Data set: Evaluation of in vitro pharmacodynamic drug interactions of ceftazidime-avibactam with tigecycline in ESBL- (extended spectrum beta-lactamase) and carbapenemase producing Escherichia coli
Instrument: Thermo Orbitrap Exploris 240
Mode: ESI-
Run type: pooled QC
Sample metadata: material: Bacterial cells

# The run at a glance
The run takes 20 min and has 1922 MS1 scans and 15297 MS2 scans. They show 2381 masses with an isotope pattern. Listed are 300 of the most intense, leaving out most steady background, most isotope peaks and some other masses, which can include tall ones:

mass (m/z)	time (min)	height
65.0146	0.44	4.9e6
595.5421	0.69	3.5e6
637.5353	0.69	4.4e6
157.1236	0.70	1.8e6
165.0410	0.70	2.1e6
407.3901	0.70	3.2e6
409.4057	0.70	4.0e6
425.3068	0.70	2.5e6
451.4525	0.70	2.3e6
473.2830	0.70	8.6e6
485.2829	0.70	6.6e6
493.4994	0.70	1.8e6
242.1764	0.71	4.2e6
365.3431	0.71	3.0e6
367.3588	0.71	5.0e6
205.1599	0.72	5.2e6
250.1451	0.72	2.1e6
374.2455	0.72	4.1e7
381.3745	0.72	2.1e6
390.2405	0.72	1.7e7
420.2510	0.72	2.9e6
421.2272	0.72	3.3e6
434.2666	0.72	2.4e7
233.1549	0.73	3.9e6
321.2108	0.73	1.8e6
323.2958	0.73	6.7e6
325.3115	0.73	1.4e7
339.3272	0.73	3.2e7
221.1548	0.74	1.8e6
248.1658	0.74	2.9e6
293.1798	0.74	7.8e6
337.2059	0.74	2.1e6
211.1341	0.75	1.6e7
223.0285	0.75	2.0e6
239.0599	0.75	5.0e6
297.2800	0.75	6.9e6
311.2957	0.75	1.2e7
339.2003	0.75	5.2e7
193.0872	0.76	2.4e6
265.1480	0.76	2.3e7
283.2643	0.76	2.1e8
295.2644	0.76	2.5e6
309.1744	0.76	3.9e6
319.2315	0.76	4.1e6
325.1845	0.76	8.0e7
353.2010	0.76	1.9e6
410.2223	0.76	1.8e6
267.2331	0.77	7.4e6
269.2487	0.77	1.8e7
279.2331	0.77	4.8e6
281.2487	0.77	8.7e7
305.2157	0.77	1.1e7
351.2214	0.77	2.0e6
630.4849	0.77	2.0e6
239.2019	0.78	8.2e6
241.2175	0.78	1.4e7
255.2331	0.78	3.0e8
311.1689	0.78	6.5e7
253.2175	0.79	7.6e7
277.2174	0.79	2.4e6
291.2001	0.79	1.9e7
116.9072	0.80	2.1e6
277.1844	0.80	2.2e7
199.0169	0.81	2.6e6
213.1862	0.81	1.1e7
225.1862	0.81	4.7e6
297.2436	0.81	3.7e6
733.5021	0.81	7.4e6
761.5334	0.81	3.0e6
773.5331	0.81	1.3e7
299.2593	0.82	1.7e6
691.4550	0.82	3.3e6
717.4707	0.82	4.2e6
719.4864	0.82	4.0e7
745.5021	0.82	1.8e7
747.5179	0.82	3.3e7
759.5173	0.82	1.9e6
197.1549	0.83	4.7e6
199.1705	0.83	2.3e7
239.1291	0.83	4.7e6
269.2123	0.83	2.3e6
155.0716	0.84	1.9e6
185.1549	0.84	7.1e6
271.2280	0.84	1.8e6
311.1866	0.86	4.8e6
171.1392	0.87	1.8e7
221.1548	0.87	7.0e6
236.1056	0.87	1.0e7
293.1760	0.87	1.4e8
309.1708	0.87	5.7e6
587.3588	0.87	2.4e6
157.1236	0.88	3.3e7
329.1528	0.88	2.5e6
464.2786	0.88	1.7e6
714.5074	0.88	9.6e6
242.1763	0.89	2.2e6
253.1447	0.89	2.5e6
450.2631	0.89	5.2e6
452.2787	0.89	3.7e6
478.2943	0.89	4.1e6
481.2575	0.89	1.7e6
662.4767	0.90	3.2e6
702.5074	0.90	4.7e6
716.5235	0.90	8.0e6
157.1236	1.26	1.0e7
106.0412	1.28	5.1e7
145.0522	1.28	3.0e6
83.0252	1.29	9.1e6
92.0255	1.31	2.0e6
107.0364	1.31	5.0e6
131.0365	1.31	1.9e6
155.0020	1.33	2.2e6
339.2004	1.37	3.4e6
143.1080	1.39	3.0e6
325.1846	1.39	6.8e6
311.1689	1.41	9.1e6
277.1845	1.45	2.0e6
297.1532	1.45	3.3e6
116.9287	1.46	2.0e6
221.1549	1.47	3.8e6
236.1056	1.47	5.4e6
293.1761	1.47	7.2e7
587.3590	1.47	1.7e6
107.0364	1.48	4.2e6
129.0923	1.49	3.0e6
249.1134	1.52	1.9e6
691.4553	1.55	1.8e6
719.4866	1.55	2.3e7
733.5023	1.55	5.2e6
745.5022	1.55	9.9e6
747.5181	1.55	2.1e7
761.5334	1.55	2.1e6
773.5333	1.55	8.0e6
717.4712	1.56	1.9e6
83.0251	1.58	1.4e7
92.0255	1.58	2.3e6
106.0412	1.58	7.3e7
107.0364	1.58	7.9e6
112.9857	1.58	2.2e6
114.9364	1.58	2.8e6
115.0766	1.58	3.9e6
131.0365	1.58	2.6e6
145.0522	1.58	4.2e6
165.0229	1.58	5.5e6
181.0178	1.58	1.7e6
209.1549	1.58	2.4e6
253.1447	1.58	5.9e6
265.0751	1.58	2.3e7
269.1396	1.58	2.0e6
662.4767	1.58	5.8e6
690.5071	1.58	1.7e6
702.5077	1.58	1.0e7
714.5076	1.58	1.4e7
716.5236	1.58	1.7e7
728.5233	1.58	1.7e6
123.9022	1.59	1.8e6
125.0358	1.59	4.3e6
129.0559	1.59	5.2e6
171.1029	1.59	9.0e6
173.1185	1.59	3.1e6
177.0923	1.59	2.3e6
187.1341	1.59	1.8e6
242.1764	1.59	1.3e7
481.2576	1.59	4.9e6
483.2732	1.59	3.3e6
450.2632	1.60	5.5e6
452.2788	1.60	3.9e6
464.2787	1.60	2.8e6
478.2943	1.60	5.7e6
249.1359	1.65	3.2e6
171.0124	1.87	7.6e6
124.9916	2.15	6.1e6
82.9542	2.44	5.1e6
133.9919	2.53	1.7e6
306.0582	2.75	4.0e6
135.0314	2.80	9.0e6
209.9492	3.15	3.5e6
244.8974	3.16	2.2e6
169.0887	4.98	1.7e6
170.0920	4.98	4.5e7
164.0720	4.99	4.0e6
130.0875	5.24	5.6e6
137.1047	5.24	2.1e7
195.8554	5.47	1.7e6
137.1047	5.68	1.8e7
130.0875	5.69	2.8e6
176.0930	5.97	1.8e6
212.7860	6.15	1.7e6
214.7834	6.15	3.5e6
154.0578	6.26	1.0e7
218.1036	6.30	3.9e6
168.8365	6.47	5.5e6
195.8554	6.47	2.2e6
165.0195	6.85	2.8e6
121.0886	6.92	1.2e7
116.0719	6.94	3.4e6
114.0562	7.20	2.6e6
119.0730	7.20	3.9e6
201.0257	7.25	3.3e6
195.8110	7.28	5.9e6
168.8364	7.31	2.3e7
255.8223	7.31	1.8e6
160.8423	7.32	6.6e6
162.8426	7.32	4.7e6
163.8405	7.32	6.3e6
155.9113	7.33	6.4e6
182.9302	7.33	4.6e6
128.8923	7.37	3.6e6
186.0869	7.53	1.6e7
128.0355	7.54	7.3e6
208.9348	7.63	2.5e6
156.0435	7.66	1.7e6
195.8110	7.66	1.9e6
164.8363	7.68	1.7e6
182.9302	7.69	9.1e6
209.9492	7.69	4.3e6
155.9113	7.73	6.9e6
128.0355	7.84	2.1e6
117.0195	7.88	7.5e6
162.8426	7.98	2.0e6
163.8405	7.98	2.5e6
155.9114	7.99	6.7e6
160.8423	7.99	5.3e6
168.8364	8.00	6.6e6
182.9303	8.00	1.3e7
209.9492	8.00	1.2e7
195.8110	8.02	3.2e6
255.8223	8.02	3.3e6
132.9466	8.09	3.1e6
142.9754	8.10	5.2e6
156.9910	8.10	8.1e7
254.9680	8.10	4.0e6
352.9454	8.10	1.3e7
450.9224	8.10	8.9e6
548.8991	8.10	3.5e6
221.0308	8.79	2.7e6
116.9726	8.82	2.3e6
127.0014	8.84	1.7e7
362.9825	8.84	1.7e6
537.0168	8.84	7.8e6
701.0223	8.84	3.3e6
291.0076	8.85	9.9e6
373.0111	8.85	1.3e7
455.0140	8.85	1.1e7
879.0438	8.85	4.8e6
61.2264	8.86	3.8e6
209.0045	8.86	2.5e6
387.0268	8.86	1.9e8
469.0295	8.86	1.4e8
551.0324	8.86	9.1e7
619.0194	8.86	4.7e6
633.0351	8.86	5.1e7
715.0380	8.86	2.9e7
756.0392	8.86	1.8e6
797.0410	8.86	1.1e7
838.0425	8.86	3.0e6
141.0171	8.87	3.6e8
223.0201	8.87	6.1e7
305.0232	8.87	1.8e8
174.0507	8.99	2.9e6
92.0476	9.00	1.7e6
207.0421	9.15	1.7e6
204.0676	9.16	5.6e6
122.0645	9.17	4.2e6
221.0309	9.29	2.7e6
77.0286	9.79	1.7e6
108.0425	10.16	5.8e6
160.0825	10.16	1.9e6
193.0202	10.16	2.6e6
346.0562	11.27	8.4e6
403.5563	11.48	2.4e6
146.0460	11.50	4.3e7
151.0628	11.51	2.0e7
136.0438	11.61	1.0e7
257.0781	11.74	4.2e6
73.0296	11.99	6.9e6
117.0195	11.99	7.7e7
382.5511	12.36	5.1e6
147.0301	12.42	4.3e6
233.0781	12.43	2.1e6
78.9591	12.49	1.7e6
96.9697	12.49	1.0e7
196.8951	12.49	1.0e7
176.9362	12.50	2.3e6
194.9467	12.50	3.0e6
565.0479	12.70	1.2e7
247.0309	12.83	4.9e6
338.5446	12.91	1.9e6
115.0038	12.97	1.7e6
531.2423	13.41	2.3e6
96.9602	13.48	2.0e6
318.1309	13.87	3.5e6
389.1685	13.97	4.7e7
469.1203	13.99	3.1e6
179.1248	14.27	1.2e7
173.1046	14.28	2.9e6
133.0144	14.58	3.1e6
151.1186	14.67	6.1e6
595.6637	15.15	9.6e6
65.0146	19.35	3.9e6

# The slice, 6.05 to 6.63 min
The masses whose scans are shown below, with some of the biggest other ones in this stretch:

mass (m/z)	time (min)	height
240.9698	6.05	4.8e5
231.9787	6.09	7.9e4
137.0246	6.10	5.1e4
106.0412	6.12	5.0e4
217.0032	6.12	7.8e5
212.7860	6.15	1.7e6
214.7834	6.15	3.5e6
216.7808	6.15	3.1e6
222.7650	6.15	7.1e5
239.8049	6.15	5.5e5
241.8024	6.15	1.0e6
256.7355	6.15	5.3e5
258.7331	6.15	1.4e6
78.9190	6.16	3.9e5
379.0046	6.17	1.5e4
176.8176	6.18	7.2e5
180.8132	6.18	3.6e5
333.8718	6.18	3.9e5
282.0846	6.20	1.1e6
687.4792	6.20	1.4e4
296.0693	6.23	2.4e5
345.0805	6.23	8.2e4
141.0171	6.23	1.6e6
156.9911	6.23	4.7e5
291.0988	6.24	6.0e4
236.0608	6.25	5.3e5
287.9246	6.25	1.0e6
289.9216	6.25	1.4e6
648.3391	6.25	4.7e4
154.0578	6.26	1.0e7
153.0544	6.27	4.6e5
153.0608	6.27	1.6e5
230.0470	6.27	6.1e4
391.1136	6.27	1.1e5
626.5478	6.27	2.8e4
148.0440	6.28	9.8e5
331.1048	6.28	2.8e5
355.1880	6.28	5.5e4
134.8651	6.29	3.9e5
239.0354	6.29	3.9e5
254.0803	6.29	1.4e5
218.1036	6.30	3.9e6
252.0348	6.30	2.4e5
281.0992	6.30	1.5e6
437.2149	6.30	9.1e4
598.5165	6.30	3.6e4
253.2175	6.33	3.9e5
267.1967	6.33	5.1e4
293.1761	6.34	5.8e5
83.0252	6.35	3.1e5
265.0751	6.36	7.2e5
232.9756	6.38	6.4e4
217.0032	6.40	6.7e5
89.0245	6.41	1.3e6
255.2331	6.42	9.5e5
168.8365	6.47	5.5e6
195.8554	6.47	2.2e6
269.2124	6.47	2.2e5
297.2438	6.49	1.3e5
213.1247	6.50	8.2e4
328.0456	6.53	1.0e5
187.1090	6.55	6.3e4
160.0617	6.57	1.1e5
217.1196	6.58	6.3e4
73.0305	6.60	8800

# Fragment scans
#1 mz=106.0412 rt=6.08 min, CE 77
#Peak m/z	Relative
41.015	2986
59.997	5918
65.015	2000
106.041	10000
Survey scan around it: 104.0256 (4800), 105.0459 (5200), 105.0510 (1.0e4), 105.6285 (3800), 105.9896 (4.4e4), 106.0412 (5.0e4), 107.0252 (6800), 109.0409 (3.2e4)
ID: Likely formula C5H5N3 ([M-H]-, ion C5H4N3-).

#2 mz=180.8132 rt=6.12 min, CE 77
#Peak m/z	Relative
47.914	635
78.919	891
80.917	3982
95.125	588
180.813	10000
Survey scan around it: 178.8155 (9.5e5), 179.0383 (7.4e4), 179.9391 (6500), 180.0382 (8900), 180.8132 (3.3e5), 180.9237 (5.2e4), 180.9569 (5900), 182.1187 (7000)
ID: Likely inorganic or metal-containing ion.

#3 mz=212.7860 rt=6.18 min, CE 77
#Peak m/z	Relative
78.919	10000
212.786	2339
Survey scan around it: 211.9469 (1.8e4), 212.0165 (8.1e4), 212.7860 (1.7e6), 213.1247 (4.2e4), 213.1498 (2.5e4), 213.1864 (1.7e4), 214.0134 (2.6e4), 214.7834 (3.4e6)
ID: Likely inorganic or metal-containing ion.

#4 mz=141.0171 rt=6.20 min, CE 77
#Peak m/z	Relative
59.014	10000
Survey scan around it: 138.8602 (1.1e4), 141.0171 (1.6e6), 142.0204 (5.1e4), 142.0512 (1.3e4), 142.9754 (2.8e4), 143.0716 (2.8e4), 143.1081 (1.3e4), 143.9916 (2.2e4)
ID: Ion formula probably C4H6NaO4-. Another ion of the same compound would help confirm this.
Peaks:
- 59.014 = C2H3O2- (C2H3NaO2 lost)

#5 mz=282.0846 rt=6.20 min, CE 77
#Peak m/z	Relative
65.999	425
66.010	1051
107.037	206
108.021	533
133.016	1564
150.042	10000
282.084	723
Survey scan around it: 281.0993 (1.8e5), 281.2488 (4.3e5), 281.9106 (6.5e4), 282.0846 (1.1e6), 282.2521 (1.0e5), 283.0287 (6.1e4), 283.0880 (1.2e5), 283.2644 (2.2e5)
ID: [M-H]- of C10H13N5O5, probably Guanosine, Nc1nc2c(ncn2C2OC(CO)C(O)C2O)c(=O)[nH]1. Likely class: Purine nucleosides.
Structure candidates for C10H13N5O5 [M-H]-, most likely first:
- Guanosine, Nc1nc2c(ncn2C2OC(CO)C(O)C2O)c(=O)[nH]1, p=0.83
- not listed, p=0.17
Peaks:
- 282.084 = C10H12N5O5- precursor
- 150.042 = C5H4N5O- (*n1cnc2c(=O)[nH]c(N)nc21)
- 108.021 = C4H2N3O-
- 65.999 = C3NO-

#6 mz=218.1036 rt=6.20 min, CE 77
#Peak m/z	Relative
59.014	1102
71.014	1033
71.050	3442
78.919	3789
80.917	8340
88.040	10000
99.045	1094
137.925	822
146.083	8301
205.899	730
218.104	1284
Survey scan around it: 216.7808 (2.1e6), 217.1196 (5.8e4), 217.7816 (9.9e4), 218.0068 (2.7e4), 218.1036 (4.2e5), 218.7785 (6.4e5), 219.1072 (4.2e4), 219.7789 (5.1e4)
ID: [M-H]- of C9H17NO5, probably pantothenic acid, CC(C)(CO)C(O)C(=O)NCCC(=O)O. Likely class: Organooxygen compounds.
Structure candidates for C9H17NO5 [M-H]-, most likely first:
- pantothenic acid, CC(C)(CO)C(O)C(=O)NCCC(=O)O, p=0.75
- CC(C)(CO)C(O)C(=O)OCCC(N)=O, p=0.06
- not listed, p=0.19
Peaks:
- 218.104 = C9H16NO5- precursor
- 146.083 = C6H12NO3- (*NC(=O)C(O)C(C)(C)CO)
- 99.045 = C5H7O2-
- 88.040 = C3H6NO2-
- 71.050 = C4H7O- (*C(C)(C)CO)
- 71.014 = C3H3O2-
- 59.014 = C2H3O2- acetate or sugar cross-ring ion

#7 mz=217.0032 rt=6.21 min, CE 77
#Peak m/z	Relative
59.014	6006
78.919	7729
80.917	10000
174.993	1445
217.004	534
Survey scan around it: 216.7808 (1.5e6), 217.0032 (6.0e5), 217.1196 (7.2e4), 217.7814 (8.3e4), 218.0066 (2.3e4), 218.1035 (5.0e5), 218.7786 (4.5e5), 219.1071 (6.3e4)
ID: No formula scored well. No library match. The spectrum may be mixed.

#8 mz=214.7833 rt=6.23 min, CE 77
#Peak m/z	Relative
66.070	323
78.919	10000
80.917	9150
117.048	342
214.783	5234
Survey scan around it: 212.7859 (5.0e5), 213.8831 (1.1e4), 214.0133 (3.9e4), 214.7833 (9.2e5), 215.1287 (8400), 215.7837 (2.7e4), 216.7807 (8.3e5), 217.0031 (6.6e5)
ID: Likely inorganic or metal-containing ion.

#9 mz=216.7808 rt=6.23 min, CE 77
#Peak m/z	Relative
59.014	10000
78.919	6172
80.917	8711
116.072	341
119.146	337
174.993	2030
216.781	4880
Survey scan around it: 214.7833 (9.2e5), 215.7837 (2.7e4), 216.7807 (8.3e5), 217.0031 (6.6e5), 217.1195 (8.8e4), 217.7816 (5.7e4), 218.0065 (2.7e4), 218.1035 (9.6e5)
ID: Likely inorganic or metal-containing ion.

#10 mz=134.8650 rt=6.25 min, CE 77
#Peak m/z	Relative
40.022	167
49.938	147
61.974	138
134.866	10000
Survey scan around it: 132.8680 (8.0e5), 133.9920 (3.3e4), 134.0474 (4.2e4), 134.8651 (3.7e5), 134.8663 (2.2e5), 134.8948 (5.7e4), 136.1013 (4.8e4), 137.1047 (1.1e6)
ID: Likely inorganic or metal-containing ion. This scan alone may not settle the call.

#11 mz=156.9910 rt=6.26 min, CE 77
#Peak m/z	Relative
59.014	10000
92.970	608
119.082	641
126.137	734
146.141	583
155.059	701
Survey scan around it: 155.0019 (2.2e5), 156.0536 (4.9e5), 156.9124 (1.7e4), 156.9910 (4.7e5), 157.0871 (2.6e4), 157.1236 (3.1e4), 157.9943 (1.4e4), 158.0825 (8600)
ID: Precursor loses H3PO4 to 59.014. No formula scored well. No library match.

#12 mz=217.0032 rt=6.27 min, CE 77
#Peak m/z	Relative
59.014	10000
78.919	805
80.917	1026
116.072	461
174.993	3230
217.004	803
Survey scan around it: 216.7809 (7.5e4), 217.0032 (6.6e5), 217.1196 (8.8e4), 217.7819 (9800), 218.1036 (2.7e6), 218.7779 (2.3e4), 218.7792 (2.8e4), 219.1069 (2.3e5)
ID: Precursor loses C2H2O to 174.993. Candidate ion formulas, none certain: C4H11O6P2- 0.14. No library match.

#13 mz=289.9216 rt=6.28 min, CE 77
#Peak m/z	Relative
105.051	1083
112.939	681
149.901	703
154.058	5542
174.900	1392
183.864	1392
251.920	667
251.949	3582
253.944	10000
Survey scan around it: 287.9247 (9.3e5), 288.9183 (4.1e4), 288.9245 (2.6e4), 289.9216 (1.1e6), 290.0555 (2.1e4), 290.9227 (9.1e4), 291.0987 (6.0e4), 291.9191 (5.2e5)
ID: Likely inorganic or metal-containing ion.

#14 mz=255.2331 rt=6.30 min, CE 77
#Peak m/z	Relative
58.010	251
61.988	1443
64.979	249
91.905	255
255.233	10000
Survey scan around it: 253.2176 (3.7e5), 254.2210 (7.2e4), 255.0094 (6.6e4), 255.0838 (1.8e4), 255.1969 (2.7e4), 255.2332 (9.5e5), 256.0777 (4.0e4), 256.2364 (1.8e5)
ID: Ion formula probably C16H31O2-.

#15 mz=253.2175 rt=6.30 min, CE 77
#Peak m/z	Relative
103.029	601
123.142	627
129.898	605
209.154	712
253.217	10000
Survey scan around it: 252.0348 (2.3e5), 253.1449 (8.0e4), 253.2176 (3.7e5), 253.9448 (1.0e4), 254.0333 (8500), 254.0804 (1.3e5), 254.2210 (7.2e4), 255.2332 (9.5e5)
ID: Likely formula C16H30O2 ([M-H]-, ion C16H29O2-).

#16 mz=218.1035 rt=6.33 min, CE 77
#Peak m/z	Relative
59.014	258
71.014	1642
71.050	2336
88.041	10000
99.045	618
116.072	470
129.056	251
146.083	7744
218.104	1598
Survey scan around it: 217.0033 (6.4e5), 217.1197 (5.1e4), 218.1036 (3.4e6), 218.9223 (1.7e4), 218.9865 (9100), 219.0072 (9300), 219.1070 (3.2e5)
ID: C9H17NO5, seen as [M-H]-. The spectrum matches pantothenic acid, OC(C(=O)NCCC(=O)O)C(C)(C)CO (MSI level 2). Class: Organic oxygen compounds > Organooxygen compounds.
Peaks:
- 218.104 = C9H16NO5- precursor
- 146.083 = C6H12NO3- (*NC(=O)C(O)C(C)(C)CO)
- 129.056 = C6H9O3- (*C(=O)C(O)C(C)(C)CO)
- 116.072 = C5H10NO2-
- 99.045 = C5H7O2-
- 88.041 = C3H6NO2-
- 71.050 = C4H7O- (*C(C)(C)CO)
- 71.014 = C3H3O2-
- 59.014 = C2H3O2- acetate or sugar cross-ring ion

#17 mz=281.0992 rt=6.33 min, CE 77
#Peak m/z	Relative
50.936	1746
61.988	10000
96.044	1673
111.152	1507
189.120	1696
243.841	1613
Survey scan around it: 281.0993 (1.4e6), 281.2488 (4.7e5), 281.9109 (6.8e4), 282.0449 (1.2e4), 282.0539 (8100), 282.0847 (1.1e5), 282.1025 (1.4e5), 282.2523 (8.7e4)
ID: Appears at about the same time as scan 6, and the two masses fit one molecule, C9H17NO5, as [M-H]- there and [M+NO3]- here. The ion is then C9H17N2O8-.

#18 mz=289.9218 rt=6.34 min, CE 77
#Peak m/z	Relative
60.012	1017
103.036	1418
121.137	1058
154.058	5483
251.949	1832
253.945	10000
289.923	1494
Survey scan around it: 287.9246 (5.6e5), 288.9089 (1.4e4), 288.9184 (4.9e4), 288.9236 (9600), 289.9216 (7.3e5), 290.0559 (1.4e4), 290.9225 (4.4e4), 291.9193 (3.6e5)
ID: Likely inorganic or metal-containing ion.

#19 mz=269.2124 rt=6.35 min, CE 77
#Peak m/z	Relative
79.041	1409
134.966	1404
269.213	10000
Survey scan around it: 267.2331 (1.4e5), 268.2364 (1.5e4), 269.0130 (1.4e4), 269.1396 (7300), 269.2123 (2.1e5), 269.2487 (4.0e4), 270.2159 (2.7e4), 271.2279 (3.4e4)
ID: Ion formula probably C16H29O3-. This scan alone may not settle the call.

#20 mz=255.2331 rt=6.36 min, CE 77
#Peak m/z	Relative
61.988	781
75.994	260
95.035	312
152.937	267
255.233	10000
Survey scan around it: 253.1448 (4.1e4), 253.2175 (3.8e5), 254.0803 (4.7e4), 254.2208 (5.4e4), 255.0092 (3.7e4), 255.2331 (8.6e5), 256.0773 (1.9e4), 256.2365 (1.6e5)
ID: Ion formula probably C16H31O2-.

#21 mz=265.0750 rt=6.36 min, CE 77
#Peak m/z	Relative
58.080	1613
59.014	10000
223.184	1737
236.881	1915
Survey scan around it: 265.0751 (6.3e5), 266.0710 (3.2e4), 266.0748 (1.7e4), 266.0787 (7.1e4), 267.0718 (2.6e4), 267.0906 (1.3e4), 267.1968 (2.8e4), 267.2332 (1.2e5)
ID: Ion formula probably C10H17O6S-. This scan alone may not settle the call.
Peaks:
- 59.014 = C2H3O2-

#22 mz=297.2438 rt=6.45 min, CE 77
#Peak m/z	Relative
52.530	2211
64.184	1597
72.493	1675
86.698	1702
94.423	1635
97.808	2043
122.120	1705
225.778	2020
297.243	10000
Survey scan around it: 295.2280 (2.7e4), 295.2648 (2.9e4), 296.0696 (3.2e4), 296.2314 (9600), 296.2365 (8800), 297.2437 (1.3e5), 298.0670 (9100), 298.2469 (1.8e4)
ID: Ion formula probably C18H33O3-. This scan alone may not settle the call. Some main peaks are unassigned, so the spectrum may be mixed.

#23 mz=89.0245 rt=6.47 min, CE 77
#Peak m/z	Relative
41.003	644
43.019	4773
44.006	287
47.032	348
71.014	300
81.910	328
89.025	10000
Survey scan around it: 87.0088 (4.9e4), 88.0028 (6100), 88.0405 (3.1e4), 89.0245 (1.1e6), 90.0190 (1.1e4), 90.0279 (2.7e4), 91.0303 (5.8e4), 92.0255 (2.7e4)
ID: Ion formula C3H5O3-; adduct and structure open.
Peaks:
- 89.025 = C3H5O3- precursor
- 71.014 = C3H3O2- (H2O lost)
- 43.019 = C2H3O- (CH2O2 lost)
- 41.003 = C2HO- (CH4O2 lost)

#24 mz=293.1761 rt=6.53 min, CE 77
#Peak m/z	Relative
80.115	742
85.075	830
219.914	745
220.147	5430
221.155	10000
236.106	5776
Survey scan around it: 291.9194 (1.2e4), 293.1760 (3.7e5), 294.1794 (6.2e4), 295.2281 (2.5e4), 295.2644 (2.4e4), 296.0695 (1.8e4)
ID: Formula C15H22O2 ([M+CH3COO]-), rings plus double bonds: 5. No structure assigned.
Peaks:
- 236.106 = C13H16O4-•
- 221.155 = C14H21O2- (C3H4O2 lost)
- 220.147 = C14H20O2-•

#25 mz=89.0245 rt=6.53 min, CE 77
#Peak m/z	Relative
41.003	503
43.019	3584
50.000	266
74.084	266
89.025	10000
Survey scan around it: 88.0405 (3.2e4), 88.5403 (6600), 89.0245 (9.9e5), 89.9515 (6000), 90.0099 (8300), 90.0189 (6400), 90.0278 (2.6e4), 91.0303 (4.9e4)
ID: Ion formula C3H5O3-; adduct and structure open.
Peaks:
- 89.025 = C3H5O3- precursor
- 43.019 = C2H3O- (CH2O2 lost)
- 41.003 = C2HO- (CH4O2 lost)

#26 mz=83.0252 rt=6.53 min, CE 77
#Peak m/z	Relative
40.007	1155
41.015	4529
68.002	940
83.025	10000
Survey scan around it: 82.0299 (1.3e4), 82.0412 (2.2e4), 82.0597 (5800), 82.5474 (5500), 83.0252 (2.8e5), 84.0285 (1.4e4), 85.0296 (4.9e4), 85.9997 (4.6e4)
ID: Likely formula C3H4N2O ([M-H]-, ion C3H3N2O-).
Structure candidates for C3H4N2O [M-H]-, most likely first:
- N-cyanoacetamide, CC(=O)NC#N, p=0.43
- not listed, p=0.57
Peaks:
- 83.025 = C3H3N2O- precursor
- 68.002 = C2N2O-•

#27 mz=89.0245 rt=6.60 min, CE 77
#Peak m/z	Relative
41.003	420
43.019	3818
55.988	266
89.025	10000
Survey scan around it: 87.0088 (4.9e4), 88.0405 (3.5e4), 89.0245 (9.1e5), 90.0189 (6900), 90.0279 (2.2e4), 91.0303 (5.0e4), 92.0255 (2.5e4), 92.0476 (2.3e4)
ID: Ion formula C3H5O3-; adduct and structure open.
Peaks:
- 89.025 = C3H5O3- precursor
- 43.019 = C2H3O- (CH2O2 lost)
- 41.003 = C2HO- (CH4O2 lost)

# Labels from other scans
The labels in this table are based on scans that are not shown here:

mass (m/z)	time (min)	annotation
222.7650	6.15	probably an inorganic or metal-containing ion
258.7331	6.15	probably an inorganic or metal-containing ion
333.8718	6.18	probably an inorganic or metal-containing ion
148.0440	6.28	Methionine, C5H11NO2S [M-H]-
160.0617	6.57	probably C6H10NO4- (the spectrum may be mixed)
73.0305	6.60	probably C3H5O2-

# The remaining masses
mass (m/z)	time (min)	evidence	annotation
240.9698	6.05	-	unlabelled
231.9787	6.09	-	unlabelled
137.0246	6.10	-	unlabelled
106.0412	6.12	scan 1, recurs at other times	probably C5H5N3 [M-H]- (perhaps background, or a peak's tail)
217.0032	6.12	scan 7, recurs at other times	unlabelled (perhaps background, or a peak's tail)
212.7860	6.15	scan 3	probably an inorganic or metal-containing ion
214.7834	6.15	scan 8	probably an inorganic or metal-containing ion
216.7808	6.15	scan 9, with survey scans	probably an isotope peak of 214.7834
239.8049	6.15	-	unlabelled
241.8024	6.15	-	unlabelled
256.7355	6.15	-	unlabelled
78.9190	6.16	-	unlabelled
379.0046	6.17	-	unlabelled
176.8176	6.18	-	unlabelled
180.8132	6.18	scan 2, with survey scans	probably an isotope peak of 178.8156
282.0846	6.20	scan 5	likely Guanosine, C10H13N5O5 [M-H]-
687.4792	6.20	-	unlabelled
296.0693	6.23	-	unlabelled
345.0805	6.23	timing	probably [M+NO3]- of the molecule that gives 282.0846 (likely Guanosine)
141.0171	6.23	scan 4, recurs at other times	tentatively C4H6NaO4- (perhaps background, or a peak's tail)
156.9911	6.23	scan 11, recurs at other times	unlabelled (perhaps background, or a peak's tail)
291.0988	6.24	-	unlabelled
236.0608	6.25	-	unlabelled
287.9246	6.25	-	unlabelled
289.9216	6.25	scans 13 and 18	probably an inorganic or metal-containing ion
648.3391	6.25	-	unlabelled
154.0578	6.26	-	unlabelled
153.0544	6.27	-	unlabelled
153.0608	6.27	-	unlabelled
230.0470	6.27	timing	probably [M-H+CH3COONa]- of the molecule that gives 148.0440 (Methionine)
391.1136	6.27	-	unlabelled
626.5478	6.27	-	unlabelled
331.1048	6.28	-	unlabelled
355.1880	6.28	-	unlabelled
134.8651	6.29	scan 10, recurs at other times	probably an inorganic or metal-containing ion (perhaps background, or a peak's tail)
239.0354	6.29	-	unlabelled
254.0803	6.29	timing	probably [M+Cl]- of the molecule that gives 218.1036 (likely pantothenic acid)
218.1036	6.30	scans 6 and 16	likely pantothenic acid, C9H17NO5 [M-H]-
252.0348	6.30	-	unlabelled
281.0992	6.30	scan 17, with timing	probably [M+NO3]- of the molecule that gives 218.1036 (likely pantothenic acid)
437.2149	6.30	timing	probably [2M-H]- of the molecule that gives 218.1036 (likely pantothenic acid)
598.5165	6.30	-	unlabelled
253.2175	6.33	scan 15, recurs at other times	probably C16H30O2 [M-H]- (perhaps background, or a peak's tail)
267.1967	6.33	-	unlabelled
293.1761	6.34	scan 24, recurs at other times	probably C15H22O2 [M+CH3COO]- (perhaps background, or a peak's tail)
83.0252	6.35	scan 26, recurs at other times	probably C3H4N2O [M-H]- (perhaps background, or a peak's tail)
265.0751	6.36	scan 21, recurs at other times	tentatively C10H17O6S- (perhaps background, or a peak's tail)
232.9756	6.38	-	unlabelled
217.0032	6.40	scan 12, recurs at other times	unlabelled (perhaps background, or a peak's tail)
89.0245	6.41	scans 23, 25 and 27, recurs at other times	C3H5O3- (perhaps background, or a peak's tail)
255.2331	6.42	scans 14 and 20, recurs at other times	tentatively C16H31O2- (perhaps background, or a peak's tail)
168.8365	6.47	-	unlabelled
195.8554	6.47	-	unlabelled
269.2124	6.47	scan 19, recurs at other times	tentatively C16H29O3- (perhaps background, or a peak's tail)
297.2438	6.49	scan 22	tentatively C18H33O3- (the spectrum may be mixed)
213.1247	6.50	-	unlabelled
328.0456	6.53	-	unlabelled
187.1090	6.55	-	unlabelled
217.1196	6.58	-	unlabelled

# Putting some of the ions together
- At 6.20 min, 2 masses probably come from one molecule, likely Guanosine (C10H13N5O5): 282.0846 [M-H]- and 345.0805 [M+NO3]-.
- At 6.28 min, 2 masses probably come from one molecule, Methionine (C5H11NO2S): 148.0440 [M-H]- and 230.0470 [M-H+CH3COONa]-.
- At 6.30 min, 4 masses probably come from one molecule, likely pantothenic acid (C9H17NO5): 218.1036 [M-H]-, 254.0803 [M+Cl]-, 281.0992 [M+NO3]- and 437.2149 [2M-H]-.